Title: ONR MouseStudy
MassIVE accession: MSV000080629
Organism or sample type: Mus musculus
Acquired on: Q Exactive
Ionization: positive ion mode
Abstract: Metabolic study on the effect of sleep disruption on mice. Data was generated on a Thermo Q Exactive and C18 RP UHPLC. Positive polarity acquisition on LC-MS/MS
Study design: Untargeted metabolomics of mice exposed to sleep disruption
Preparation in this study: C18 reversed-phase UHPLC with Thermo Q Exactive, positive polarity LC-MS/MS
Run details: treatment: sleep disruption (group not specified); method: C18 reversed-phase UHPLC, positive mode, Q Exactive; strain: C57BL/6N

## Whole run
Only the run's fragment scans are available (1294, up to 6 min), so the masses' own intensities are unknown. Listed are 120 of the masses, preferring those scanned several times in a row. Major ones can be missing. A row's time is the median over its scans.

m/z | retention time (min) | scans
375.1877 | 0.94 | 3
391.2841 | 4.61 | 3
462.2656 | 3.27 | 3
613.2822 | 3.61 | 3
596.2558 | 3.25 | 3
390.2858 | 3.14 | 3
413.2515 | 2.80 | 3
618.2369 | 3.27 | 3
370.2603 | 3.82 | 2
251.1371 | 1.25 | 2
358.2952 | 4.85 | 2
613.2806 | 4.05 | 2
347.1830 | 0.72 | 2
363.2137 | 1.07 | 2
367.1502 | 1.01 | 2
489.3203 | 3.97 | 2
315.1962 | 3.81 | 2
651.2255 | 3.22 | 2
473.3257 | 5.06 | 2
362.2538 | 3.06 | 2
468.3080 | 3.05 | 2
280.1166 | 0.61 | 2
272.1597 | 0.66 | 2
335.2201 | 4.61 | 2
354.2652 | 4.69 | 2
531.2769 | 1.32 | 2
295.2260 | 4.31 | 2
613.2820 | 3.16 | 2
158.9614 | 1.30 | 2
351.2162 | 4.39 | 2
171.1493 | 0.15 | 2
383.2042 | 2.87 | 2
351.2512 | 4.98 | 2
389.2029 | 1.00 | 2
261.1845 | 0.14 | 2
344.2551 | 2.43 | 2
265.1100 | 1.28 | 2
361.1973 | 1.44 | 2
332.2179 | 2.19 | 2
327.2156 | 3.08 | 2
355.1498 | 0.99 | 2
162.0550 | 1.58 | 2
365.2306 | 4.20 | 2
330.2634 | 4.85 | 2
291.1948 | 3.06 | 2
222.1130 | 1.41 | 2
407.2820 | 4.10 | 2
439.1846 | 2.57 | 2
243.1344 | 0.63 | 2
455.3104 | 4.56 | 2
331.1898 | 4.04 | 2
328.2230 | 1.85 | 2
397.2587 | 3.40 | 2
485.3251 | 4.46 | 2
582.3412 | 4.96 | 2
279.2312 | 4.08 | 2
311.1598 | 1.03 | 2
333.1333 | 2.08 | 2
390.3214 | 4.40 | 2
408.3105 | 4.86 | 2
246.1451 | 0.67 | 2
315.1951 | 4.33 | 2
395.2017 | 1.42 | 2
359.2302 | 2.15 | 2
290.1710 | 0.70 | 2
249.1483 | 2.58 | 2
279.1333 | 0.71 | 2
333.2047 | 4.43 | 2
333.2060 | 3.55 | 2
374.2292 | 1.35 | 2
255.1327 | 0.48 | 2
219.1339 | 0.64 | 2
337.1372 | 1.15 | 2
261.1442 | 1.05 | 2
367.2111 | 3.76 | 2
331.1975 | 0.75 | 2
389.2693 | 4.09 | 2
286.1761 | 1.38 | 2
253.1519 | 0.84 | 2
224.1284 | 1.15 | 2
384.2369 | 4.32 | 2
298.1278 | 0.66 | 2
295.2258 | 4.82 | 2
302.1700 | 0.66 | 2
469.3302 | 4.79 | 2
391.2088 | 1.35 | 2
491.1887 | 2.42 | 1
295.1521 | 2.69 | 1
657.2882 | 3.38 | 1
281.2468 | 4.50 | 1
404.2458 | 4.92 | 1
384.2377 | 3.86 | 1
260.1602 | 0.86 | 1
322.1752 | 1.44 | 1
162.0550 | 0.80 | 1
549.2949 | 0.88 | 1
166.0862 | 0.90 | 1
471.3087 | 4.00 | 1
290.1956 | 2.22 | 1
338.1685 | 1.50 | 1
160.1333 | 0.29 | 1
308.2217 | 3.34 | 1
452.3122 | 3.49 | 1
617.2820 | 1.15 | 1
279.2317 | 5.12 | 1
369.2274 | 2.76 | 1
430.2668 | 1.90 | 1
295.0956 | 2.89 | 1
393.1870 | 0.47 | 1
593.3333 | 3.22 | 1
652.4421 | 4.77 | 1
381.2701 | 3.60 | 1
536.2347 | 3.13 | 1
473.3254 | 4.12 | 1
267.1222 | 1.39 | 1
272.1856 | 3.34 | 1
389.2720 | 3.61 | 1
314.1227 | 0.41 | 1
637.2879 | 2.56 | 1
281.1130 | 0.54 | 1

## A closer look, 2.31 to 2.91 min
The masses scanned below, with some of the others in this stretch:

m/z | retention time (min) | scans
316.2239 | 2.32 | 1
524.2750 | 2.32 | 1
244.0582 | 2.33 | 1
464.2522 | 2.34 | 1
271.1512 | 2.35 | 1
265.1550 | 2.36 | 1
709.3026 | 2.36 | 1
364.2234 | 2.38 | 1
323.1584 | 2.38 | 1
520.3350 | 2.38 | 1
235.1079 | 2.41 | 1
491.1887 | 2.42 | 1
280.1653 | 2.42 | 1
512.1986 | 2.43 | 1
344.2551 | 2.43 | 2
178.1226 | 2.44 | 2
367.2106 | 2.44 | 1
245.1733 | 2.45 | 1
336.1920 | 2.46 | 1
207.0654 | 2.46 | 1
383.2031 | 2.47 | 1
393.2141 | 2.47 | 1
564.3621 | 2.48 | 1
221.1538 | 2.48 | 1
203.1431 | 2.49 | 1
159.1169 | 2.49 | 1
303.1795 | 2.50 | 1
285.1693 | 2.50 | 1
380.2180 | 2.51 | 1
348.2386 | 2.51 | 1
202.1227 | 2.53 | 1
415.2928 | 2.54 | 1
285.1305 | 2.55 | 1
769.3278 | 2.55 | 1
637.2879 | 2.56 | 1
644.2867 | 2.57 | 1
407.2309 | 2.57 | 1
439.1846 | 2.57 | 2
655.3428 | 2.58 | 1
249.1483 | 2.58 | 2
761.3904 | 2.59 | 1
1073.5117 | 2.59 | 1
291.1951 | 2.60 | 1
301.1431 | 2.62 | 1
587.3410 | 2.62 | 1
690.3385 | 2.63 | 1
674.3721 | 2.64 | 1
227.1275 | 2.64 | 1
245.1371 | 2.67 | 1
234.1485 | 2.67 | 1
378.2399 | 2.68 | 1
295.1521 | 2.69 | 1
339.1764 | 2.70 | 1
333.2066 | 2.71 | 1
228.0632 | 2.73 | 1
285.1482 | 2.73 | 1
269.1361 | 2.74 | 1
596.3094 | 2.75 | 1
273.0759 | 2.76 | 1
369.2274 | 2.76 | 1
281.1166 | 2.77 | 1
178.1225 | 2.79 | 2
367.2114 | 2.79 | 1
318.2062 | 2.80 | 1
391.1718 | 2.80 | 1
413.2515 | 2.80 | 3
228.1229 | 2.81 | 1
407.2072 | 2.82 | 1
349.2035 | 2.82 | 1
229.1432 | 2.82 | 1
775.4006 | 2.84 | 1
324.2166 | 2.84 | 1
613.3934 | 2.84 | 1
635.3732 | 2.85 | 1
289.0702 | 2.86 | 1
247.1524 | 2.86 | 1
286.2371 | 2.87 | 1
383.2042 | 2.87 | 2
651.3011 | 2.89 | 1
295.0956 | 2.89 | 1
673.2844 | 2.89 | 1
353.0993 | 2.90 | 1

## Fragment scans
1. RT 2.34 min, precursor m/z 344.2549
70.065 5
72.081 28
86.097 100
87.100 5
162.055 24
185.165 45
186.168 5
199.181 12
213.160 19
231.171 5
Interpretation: Likely formula C17H33N3O4 ([M+H]+, ion C17H34N3O4+). Class: Polypeptides.
Peak assignments: 70.065: C4H8N+ | 72.081: C4H10N+ | 86.097: C5H12N+ | 162.055: C9H8NO2+ | 185.165: C10H21N2O+ | 199.181: C11H23N2O+ | 213.160: C11H21N2O2+ | 231.171: C11H23N2O3+
Chance of each structure for C17H33N3O4 [M+H]+: Val-Ile-Ile, CCC(C)C(NC(=O)C(NC(=O)C(N)C(C)C)C(C)CC)C(=O)O, p=0.06 | Val-Ile-Leu, CCC(C)C(NC(=O)C(N)C(C)C)C(=O)NC(CC(C)C)C(=O)O, p=0.04 | Val-Leu-Ile, CCC(C)C(NC(=O)C(CC(C)C)NC(=O)C(N)C(C)C)C(=O)O, p=0.03 | something else, p=0.87

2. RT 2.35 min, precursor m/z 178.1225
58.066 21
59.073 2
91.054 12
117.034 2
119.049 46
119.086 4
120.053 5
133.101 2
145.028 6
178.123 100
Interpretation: Ion formula C11H16NO+; adduct and structure open.
Peak assignments: 58.066: C3H8N+ | 91.054: C7H7+ loss of C4H9NO | 119.049: C8H7O+ loss of C3H9N | 119.086: C9H11+ loss of C2H5NO | 178.123: precursor
Chance of each structure for C11H16NO [M]+: (3-formylphenyl)methyl-trimethylazanium, C[N+](C)(C)Cc1cccc(C=O)c1, p=0.34 | (2-formylphenyl)methyl-trimethylazanium, C[N+](C)(C)Cc1ccccc1C=O, p=0.27 | trimethyl(phenacyl)azanium, C[N+](C)(C)CC(=O)c1ccccc1, p=0.16 | (4-formylphenyl)methyl-trimethylazanium, C[N+](C)(C)Cc1ccc(C=O)cc1, p=0.04 | something else, p=0.19

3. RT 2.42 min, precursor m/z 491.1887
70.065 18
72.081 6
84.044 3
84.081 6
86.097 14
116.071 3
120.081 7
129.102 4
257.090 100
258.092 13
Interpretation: Ion formula probably C24H28N4NaO6+.
Peak assignments: 70.065: C4H8N+ | 72.081: C4H10N+ | 84.081: C5H10N+ | 86.097: C5H12N+ | 120.081: C8H10N+

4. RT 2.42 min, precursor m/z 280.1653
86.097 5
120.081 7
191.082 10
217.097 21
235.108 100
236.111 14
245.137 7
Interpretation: Ion formula probably C14H22N3O3+.
Peak assignments: 86.097: C5H12N+ | 120.081: C8H10N+ | 191.082: C10H11N2O2+ loss of C4H11NO | 217.097: C12H13N2O2+ | 235.108: C12H15N2O3+ loss of C2H7N

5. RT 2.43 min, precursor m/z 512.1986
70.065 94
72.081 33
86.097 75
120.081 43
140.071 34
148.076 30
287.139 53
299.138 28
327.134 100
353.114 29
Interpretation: Ion formula probably C26H30N3O8+. A better scan would help confirm this.
Peak assignments: 70.065: C4H8N+ | 72.081: C4H10N+ | 86.097: C5H12N+ | 120.081: C8H10N+ | 140.071: C7H10NO2+ | 148.076: C9H10NO+ | 287.139: C16H19N2O3+ | 299.138: C17H19N2O3+ | 327.134: C18H19N2O4+ | 353.114: C19H17N2O5+

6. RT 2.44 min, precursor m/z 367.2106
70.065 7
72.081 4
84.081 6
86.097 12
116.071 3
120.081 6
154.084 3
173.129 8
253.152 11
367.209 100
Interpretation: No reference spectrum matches. No confident formula. Fragments with one fitting formula: 120.081 C8H10N+, 116.071 C5H10NO2+, 86.097 C5H12N+, 84.081 C5H10N+, 72.081 C4H10N+, 70.065 C4H8N+. Often a marker: 120.081 (phenylalanine immonium), 86.097 (leucine or isoleucine immonium), 84.081 (lysine or pipecolate immonium); isomers are possible.

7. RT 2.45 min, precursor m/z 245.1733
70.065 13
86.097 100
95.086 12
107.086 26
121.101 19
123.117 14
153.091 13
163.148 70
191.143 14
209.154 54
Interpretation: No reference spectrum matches. No confident formula. Losses from the precursor: 2 H2O to 209.154. Fragments with one fitting formula: 123.117 C9H15+, 95.086 C7H11+, 86.097 C5H12N+, 70.065 C4H8N+. Often a marker: 86.097 (leucine or isoleucine immonium); isomers are possible.

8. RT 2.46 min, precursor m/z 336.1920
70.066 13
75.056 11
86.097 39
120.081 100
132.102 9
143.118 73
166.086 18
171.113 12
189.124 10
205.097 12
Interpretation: Tentatively Gly-Leu-Phe, CC(C)CC(NC(=O)CN)C(=O)NC(Cc1ccccc1)C(=O)O or a related isomer (C17H25N3O4, [M+H]+).
Peak assignments: 70.066: C4H8N+ | 75.056: C2H7N2O+ | 86.097: C5H12N+ | 120.081: C8H10N+ | 132.102: C6H14NO2+ | 143.118: C7H15N2O+ | 166.086: C9H12NO2+ | 171.113: C8H15N2O2+ | 189.124: C8H17N2O3+ | 205.097: C11H13N2O2+
Chance of each structure for C17H25N3O4 [M+H]+: Gly-Leu-Phe, CC(C)CC(NC(=O)CN)C(=O)NC(Cc1ccccc1)C(=O)O, p=0.29 | Gly-Phe-Leu, CC(C)CC(NC(=O)C(Cc1ccccc1)NC(=O)CN)C(=O)O, p=0.05 | Gly-Phe-Ile, CCC(C)C(NC(=O)C(Cc1ccccc1)NC(=O)CN)C(=O)O, p=0.05 | Gly-Ile-Phe, CCC(C)C(NC(=O)CN)C(=O)NC(Cc1ccccc1)C(=O)O, p=0.05 | something else, p=0.56

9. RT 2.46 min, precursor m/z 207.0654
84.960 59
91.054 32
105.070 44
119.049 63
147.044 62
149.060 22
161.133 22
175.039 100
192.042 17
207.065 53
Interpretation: Likely Sinapic acid, COc1cc(C=CC(=O)O)cc(OC)c1O or a close isomer (C11H12O5, [M+H-H2O]+).
Peak assignments: 91.054: C7H7+ | 105.070: C8H9+ | 119.049: C8H7O+ loss of C3H4O3 | 147.044: C9H7O2+ loss of C2H4O2 | 149.060: C9H9O2+ loss of C2H2O2 | 175.039: C10H7O3+ loss of CH4O | 192.042: C10H8O4+• | 207.065: precursor
Chance of each structure: Sinapic acid, COc1cc(C=CC(=O)O)cc(OC)c1O as [M+H-H2O]+, p=0.46 | 4-methoxy-8h-[1,3]dioxolo[4,5-h]chromene, COc1cc2c(c3c1OCO3)OCC=C2 as [M+H]+, p=0.04 | something else, p=0.50

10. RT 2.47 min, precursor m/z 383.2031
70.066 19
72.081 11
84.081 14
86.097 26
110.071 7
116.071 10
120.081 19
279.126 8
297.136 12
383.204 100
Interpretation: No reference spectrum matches. No confident formula. Fragments with one fitting formula: 120.081 C8H10N+, 116.071 C5H10NO2+, 86.097 C5H12N+, 84.081 C5H10N+, 72.081 C4H10N+, 70.066 C4H8N+. Often a marker: 120.081 (phenylalanine immonium), 86.097 (leucine or isoleucine immonium), 84.081 (lysine or pipecolate immonium); isomers are possible.

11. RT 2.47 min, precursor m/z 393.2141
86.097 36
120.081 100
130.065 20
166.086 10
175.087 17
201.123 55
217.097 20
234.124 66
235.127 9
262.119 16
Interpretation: Tentatively Asn-Phe-Leu, CC(C)CC(NC(=O)C(Cc1ccccc1)NC(=O)C(N)CC(N)=O)C(=O)O or a related isomer (C19H28N4O5, [M+H]+).
Peak assignments: 86.097: C5H12N+ | 120.081: C8H10N+ | 130.065: C9H8N+ | 166.086: C9H12NO2+ | 175.087: C10H11N2O+ | 201.123: C9H17N2O3+ | 217.097: C12H13N2O2+ | 234.124: C12H16N3O2+ | 262.119: C13H16N3O3+
Chance of each structure for C19H28N4O5 [M+H]+: Asn-Phe-Leu, CC(C)CC(NC(=O)C(Cc1ccccc1)NC(=O)C(N)CC(N)=O)C(=O)O, p=0.32 | Asn-Phe-Ile, CCC(C)C(NC(=O)C(Cc1ccccc1)NC(=O)C(N)CC(N)=O)C(=O)O, p=0.09 | something else, p=0.59

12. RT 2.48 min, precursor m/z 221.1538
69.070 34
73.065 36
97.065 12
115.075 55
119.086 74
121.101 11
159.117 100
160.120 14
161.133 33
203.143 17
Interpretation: Likely formula C14H20O2 ([M+H]+, ion C14H21O2+).
Peak assignments: 69.070: C5H9+ | 73.065: C4H9O+ | 97.065: C6H9O+ | 115.075: C6H11O2+ | 119.086: C9H11+ | 159.117: C12H15+ loss of C2H6O2 | 161.133: C12H17+ loss of C2H4O2 | 203.143: C14H19O+ loss of H2O

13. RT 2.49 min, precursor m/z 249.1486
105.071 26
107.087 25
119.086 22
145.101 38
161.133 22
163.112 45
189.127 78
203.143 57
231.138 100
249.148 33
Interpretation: Ion formula C15H21O3+; adduct and structure open.
Peak assignments: 119.086: C9H11+ | 145.101: C11H13+ | 161.133: C12H17+ loss of C3H4O3 | 163.112: C11H15O+ loss of C4H6O2 | 189.127: C13H17O+ loss of C2H4O2 | 203.143: C14H19O+ loss of CH2O2 | 231.138: C15H19O2+ loss of H2O | 249.148: precursor

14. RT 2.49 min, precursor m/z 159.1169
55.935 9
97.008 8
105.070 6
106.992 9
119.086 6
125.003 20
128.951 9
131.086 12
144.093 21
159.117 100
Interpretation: Ion formula probably C12H15+.

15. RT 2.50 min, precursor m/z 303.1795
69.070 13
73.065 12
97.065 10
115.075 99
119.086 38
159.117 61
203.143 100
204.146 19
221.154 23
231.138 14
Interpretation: Likely formula C15H26O6 ([M+H]+, ion C15H27O6+).
Peak assignments: 69.070: C5H9+ | 73.065: C4H9O+ | 97.065: C6H9O+ | 115.075: C6H11O2+ | 119.086: C9H11+ | 159.117: C12H15+ | 203.143: C14H19O+ | 221.154: C14H21O2+ | 231.138: C15H19O2+

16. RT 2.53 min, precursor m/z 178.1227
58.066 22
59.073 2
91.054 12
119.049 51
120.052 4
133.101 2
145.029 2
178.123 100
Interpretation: Ion formula C11H16NO+; adduct and structure open. Class: Benzene and substituted derivatives.
Peak assignments: 58.066: C3H8N+ | 91.054: C7H7+ loss of C4H9NO | 119.049: C8H7O+ loss of C3H9N | 178.123: precursor
Chance of each structure for C11H16NO [M]+: (3-formylphenyl)methyl-trimethylazanium, C[N+](C)(C)Cc1cccc(C=O)c1, p=0.34 | (2-formylphenyl)methyl-trimethylazanium, C[N+](C)(C)Cc1ccccc1C=O, p=0.27 | trimethyl(phenacyl)azanium, C[N+](C)(C)CC(=O)c1ccccc1, p=0.16 | (4-formylphenyl)methyl-trimethylazanium, C[N+](C)(C)Cc1ccc(C=O)cc1, p=0.04 | something else, p=0.19

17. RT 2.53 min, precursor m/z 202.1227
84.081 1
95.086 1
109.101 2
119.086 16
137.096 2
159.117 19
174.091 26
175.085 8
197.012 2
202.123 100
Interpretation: Ion formula C13H16NO+; adduct and structure open.
Peak assignments: 84.081: C5H10N+ | 95.086: C7H11+ | 109.101: C8H13+ loss of C5H3NO | 119.086: C9H11+ loss of C4H5NO | 137.096: C9H13O+ loss of C4H3N | 159.117: C12H15+ loss of HNCO | 174.091: C11H12NO+ loss of C2H4 | 202.123: precursor

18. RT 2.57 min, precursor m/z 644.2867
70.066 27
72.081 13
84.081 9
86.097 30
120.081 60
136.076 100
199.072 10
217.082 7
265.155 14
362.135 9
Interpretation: Likely formula C31H41N5O10 ([M+H]+, ion C31H42N5O10+). Class: Polypeptides.
Peak assignments: 70.066: C4H8N+ | 72.081: C4H10N+ | 84.081: C5H10N+ | 86.097: C5H12N+ | 120.081: C8H10N+ | 136.076: C8H10NO+ | 199.072: C8H11N2O4+ | 217.082: C8H13N2O5+ | 265.155: C14H21N2O3+ | 362.135: C17H20N3O6+
Chance of each structure for C31H41N5O10 [M+H]+: CC(C)C(NC(=O)C(Cc1ccccc1)NC(=O)C(Cc1ccc(O)cc1)NC(=O)C(CO)NC(=O)C(N)CCC(=O)O)C(=O)O (in silico), p=0.21 | something else, p=0.79

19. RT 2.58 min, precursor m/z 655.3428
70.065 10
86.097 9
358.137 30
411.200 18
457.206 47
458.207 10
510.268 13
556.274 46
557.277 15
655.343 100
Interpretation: Likely formula C31H48N6O8 ([M+Na]+, ion C31H48N6NaO8+). Class: Polypeptides.
Peak assignments: 70.065: C4H8N+ | 86.097: C5H12N+ | 655.343: precursor

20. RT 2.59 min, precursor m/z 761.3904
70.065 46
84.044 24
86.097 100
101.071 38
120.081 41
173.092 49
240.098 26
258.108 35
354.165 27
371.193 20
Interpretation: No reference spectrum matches. No confident formula. Fragments with one fitting formula: 120.081 C8H10N+, 101.071 C4H9N2O+, 86.097 C5H12N+, 84.044 C4H6NO+, 70.065 C4H8N+. Often a marker: 120.081 (phenylalanine immonium), 86.097 (leucine or isoleucine immonium), 84.044 (glutamate or glutamine fragment); isomers are possible.

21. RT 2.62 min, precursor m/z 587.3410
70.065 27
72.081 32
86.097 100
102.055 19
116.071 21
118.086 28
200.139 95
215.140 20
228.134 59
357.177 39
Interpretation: Ion formula probably C26H47N6O9+.
Peak assignments: 70.065: C4H8N+ | 72.081: C4H10N+ | 86.097: C5H12N+ | 102.055: C4H8NO2+ | 116.071: C5H10NO2+ | 118.086: C5H12NO2+ | 200.139: C9H18N3O2+ | 215.140: C10H19N2O3+ | 228.134: C10H18N3O3+ | 357.177: C15H25N4O6+

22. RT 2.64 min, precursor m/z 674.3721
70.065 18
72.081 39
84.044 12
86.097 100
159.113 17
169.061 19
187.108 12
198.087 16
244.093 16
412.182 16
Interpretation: Likely formula C29H51N7O11 ([M+H]+, ion C29H52N7O11+). Class: Carboxylic acids and derivatives.
Peak assignments: 70.065: C4H8N+ | 72.081: C4H10N+ | 84.044: C4H6NO+ | 86.097: C5H12N+ | 159.113: C7H15N2O2+ | 169.061: C7H9N2O3+ | 187.108: C8H15N2O3+ | 198.087: C8H12N3O3+

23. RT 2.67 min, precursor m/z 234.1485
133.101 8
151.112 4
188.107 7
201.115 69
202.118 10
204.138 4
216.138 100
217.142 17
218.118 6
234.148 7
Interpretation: Ion formula C14H20NO2+; adduct and structure open.
Peak assignments: 151.112: C10H15O+ loss of C4H5NO | 188.107: C12H14NO+ loss of C2H6O | 201.115: C13H15NO+• | 204.138: C13H18NO+ loss of CH2O | 216.138: C14H18NO+ loss of H2O | 218.118: C13H16NO2+ loss of CH4 | 234.148: precursor

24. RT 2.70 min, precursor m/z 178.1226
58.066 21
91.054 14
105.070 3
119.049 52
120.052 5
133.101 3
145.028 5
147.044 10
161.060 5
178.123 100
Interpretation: Ion formula C11H16NO+; adduct and structure open.
Peak assignments: 58.066: C3H8N+ | 91.054: C7H7+ loss of C4H9NO | 105.070: C8H9+ loss of C3H7NO | 119.049: C8H7O+ loss of C3H9N | 178.123: precursor
Chance of each structure for C11H16NO [M]+: (2-formylphenyl)methyl-trimethylazanium, C[N+](C)(C)Cc1ccccc1C=O, p=0.16 | trimethyl(phenacyl)azanium, C[N+](C)(C)CC(=O)c1ccccc1, p=0.09 | (3-formylphenyl)methyl-trimethylazanium, C[N+](C)(C)Cc1cccc(C=O)c1, p=0.06 | something else, p=0.69

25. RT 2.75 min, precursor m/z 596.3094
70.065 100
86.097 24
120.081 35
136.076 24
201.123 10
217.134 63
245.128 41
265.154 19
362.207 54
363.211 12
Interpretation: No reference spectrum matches. No confident formula. Fragments with one fitting formula: 120.081 C8H10N+, 86.097 C5H12N+, 70.065 C4H8N+. Often a marker: 120.081 (phenylalanine immonium), 86.097 (leucine or isoleucine immonium), 70.065 (proline immonium); isomers are possible.

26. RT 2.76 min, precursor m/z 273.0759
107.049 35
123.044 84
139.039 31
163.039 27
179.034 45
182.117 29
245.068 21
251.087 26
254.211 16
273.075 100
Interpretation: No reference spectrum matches. No confident formula.

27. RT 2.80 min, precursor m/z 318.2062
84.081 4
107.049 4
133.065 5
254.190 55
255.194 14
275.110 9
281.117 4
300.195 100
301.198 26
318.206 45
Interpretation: Ion formula C19H28NO3+; adduct and structure open.
Peak assignments: 133.065: C9H9O+ | 254.190: C18H24N+ loss of CH2O2 + H2O | 300.195: C19H26NO2+ loss of H2O | 318.206: precursor

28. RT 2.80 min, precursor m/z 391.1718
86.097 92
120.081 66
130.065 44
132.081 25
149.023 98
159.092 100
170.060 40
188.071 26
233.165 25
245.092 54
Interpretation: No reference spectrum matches. Ranked ion formulas (unconfirmed): C16H27N2O9+ 0.17. Fragments with one fitting formula: 159.092 C10H11N2+, 132.081 C9H10N+, 130.065 C9H8N+, 120.081 C8H10N+, 86.097 C5H12N+. Often a marker: 159.092 (tryptophan immonium), 130.065 (indole methylene), 120.081 (phenylalanine immonium); isomers are possible.

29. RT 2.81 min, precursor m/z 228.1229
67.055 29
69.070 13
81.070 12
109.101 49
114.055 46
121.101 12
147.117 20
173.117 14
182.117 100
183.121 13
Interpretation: Likely formula C11H17NO4 ([M+H]+, ion C11H18NO4+). Class: Carboxylic acids and derivatives.
Peak assignments: 67.055: C5H7+ | 69.070: C5H9+ | 81.070: C6H9+ | 109.101: C8H13+ | 114.055: C5H8NO2+ | 173.117: C9H17O3+ loss of C2HNO | 182.117: C10H16NO2+ loss of CH2O2
Chance of each structure for C11H17NO4 [M+H]+: CCC(C)C(C(=O)O)N1C(=O)CC(C)C1=O, p=0.20 | something else, p=0.80

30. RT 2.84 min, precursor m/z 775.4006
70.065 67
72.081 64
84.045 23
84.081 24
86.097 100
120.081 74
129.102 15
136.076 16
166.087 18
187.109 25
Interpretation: Likely formula C36H54N8O11 ([M+H]+, ion C36H55N8O11+).
Peak assignments: 70.065: C4H8N+ | 72.081: C4H10N+ | 84.045: C4H6NO+ | 84.081: C5H10N+ | 86.097: C5H12N+ | 120.081: C8H10N+ | 129.102: C6H13N2O+ | 136.076: C8H10NO+ | 166.087: C9H12NO2+ | 187.109: C8H15N2O3+
Chance of each structure for C36H54N8O11 [M+H]+: CC(C)CC(NC(=O)C(CCC(=O)O)NC(=O)C(N)CCC(N)=O)C(=O)NC(C)C(=O)NC(Cc1ccccc1)C(=O)N1CCCC1C(=O)NC(C)C(=O)O (in silico), p=0.11 | something else, p=0.89

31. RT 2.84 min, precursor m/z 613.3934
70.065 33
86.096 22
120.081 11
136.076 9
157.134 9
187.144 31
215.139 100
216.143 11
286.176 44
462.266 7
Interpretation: Tentatively CCC(C)C(NC(=O)C(N)C(C)O)C(=O)NC(CC(C)C)C(=O)NC(C)C(=O)N1CCCC1C(=O)NC(C(=O)O)C(C)C or a related isomer (C29H52N6O8, [M+H]+).
Peak assignments: 70.065: C4H8N+ | 86.096: C5H12N+ | 120.081: C8H10N+ | 136.076: C8H10NO+ | 157.134: C8H17N2O+ | 187.144: C9H19N2O2+ | 215.139: C10H19N2O3+ | 286.176: C13H24N3O4+

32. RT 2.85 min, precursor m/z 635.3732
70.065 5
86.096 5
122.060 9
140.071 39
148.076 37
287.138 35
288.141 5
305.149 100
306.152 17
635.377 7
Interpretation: Elutes with scan 31, and the two masses fit one molecule, C29H52N6O8, as [M+H]+ there and [M+Na]+ here. Tentatively CCC(C)C(NC(=O)C(N)C(C)O)C(=O)NC(CC(C)C)C(=O)NC(C)C(=O)N1CCCC1C(=O)NC(C(=O)O)C(C)C or a related isomer (C29H52N6O8, [M+Na]+). Another ion of the same compound would help confirm this.
Peak assignments: 70.065: C4H8N+ | 86.096: C5H12N+ | 122.060: C7H8NO+ | 140.071: C7H10NO2+ | 148.076: C9H10NO+ | 635.377: precursor

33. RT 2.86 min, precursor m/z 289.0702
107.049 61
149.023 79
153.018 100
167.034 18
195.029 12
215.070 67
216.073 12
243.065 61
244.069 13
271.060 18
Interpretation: [M+H]+ of Dihydrokaempferol (C15H12O6); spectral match. O=C1c2c(O)cc(O)cc2OC(c2ccc(O)cc2)C1O.
Peak assignments: 107.049: C7H7O+ | 149.023: C8H5O3+ | 153.018: C7H5O4+ | 167.034: C8H7O4+ | 195.029: C9H7O5+ (piece *C1Oc2cc(O)cc(O)c2C(=O)C1O) | 215.070: C13H11O3+ loss of C2H2O3 | 243.065: C14H11O4+ loss of CH2O2 | 271.060: C15H11O5+ loss of H2O

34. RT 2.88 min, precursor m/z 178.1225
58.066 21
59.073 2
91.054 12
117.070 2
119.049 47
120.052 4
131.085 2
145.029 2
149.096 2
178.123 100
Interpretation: Ion formula C11H16NO+; adduct and structure open.
Peak assignments: 58.066: C3H8N+ | 91.054: C7H7+ loss of C4H9NO | 119.049: C8H7O+ loss of C3H9N | 149.096: C10H13O+ loss of CH3N | 178.123: precursor
Chance of each structure for C11H16NO [M]+: (3-formylphenyl)methyl-trimethylazanium, C[N+](C)(C)Cc1cccc(C=O)c1, p=0.34 | (2-formylphenyl)methyl-trimethylazanium, C[N+](C)(C)Cc1ccccc1C=O, p=0.27 | trimethyl(phenacyl)azanium, C[N+](C)(C)CC(=O)c1ccccc1, p=0.16 | (4-formylphenyl)methyl-trimethylazanium, C[N+](C)(C)Cc1ccc(C=O)cc1, p=0.04 | something else, p=0.19

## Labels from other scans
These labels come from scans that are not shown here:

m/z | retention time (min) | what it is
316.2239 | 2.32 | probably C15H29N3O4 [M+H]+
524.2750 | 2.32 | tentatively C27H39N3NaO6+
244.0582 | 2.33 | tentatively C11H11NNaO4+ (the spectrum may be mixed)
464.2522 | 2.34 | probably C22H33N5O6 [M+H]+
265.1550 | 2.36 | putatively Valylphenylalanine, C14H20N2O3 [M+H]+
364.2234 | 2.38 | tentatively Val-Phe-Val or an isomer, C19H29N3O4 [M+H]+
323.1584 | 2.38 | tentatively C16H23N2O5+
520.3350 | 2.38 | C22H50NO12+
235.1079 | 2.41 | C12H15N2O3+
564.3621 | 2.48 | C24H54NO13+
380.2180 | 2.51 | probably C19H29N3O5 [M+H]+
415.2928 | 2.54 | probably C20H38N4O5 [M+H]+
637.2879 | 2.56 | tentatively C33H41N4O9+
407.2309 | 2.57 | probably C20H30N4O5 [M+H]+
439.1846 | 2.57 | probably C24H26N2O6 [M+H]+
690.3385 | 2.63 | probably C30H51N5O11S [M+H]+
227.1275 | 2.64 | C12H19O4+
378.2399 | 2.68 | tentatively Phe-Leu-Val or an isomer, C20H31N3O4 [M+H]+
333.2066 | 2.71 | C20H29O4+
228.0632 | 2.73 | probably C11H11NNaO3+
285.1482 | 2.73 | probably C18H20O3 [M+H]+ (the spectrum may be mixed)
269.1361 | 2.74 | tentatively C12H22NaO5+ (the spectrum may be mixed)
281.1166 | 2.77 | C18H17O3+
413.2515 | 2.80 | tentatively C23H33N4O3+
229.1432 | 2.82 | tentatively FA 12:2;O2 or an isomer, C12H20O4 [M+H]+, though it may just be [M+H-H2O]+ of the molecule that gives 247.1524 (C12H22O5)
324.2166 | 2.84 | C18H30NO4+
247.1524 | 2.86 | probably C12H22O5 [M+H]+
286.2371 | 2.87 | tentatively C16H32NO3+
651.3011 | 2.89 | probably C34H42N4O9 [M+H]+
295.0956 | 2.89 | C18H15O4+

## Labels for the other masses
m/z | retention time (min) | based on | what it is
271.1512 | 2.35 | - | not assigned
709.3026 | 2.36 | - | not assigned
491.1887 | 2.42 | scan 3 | tentatively C24H28N4NaO6+
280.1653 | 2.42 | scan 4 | tentatively C14H22N3O3+
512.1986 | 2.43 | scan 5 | tentatively C26H30N3O8+
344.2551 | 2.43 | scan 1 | probably C17H33N3O4 [M+H]+
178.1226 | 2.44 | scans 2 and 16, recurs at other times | C11H16NO+ (perhaps background, or a peak's tail)
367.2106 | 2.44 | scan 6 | not assigned
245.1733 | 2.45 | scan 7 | not assigned
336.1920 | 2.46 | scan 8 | tentatively Gly-Leu-Phe or an isomer, C17H25N3O4 [M+H]+
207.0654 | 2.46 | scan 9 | likely Sinapic acid or an isomer, C11H12O5 [M+H-H2O]+
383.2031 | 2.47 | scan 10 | not assigned
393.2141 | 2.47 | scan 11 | tentatively Asn-Phe-Leu or an isomer, C19H28N4O5 [M+H]+
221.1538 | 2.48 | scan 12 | probably C14H20O2 [M+H]+
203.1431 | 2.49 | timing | probably [M+H-H2O]+ of the molecule that gives 221.1538 (C14H20O2)
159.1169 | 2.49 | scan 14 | tentatively C12H15+
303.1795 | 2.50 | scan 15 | probably C15H26O6 [M+H]+
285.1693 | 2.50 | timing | probably [M+H-H2O]+ of the molecule that gives 303.1795 (C15H26O6)
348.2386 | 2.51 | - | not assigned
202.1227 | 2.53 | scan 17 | C13H16NO+
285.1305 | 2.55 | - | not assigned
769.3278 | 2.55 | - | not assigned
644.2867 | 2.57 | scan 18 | probably C31H41N5O10 [M+H]+
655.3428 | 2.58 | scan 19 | probably C31H48N6O8 [M+Na]+
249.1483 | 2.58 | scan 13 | C15H21O3+
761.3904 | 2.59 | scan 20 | not assigned
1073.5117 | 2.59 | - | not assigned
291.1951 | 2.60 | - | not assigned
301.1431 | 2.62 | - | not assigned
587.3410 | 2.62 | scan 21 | tentatively C26H47N6O9+
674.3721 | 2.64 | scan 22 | probably C29H51N7O11 [M+H]+
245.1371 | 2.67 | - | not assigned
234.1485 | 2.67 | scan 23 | C14H20NO2+
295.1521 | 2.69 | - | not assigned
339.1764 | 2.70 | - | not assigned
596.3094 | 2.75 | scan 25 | not assigned
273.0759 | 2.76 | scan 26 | not assigned
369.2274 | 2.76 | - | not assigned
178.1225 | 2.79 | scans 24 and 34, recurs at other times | C11H16NO+ (perhaps background, or a peak's tail)
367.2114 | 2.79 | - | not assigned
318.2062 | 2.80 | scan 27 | C19H28NO3+
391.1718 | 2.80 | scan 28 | not assigned
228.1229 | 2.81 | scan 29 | probably C11H17NO4 [M+H]+
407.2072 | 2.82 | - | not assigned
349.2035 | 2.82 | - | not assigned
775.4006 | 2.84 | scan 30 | probably C36H54N8O11 [M+H]+
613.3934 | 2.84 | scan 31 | tentatively CCC(C)C(NC(=O)C(N)C(C)O)C(=O)NC(CC(C)C)C(=O)NC(C)C(=O)N1CCCC1C(=O)NC(C(=O)O)C(C)C or an isomer, C29H52N6O8 [M+H]+
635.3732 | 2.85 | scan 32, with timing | probably [M+Na]+ of the molecule that gives 613.3934 (C29H52N6O8)
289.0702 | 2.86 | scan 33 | putatively Dihydrokaempferol, C15H12O6 [M+H]+
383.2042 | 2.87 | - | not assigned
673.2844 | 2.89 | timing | probably [M+Na]+ of the molecule that gives 651.3011 (C34H42N4O9)
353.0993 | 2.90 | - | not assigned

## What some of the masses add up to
- At 2.48 min, 2 masses probably come from one molecule, C14H20O2: 221.1538 [M+H]+ and 203.1431 [M+H-H2O]+.
- At 2.50 min, 2 masses probably come from one molecule, C15H26O6: 303.1795 [M+H]+ and 285.1693 [M+H-H2O]+.
- At 2.84 min, 2 masses probably come from one molecule, tentatively CCC(C)C(NC(=O)C(N)C(C)O)C(=O)NC(CC(C)C)C(=O)NC(C)C(=O)N1CCCC1C(=O)NC(C(=O)O)C(C)C or an isomer (C29H52N6O8): 613.3934 [M+H]+ and 635.3732 [M+Na]+.
- At 2.89 min, 2 masses probably come from one molecule, C34H42N4O9: 651.3011 [M+H]+ and 673.2844 [M+Na]+.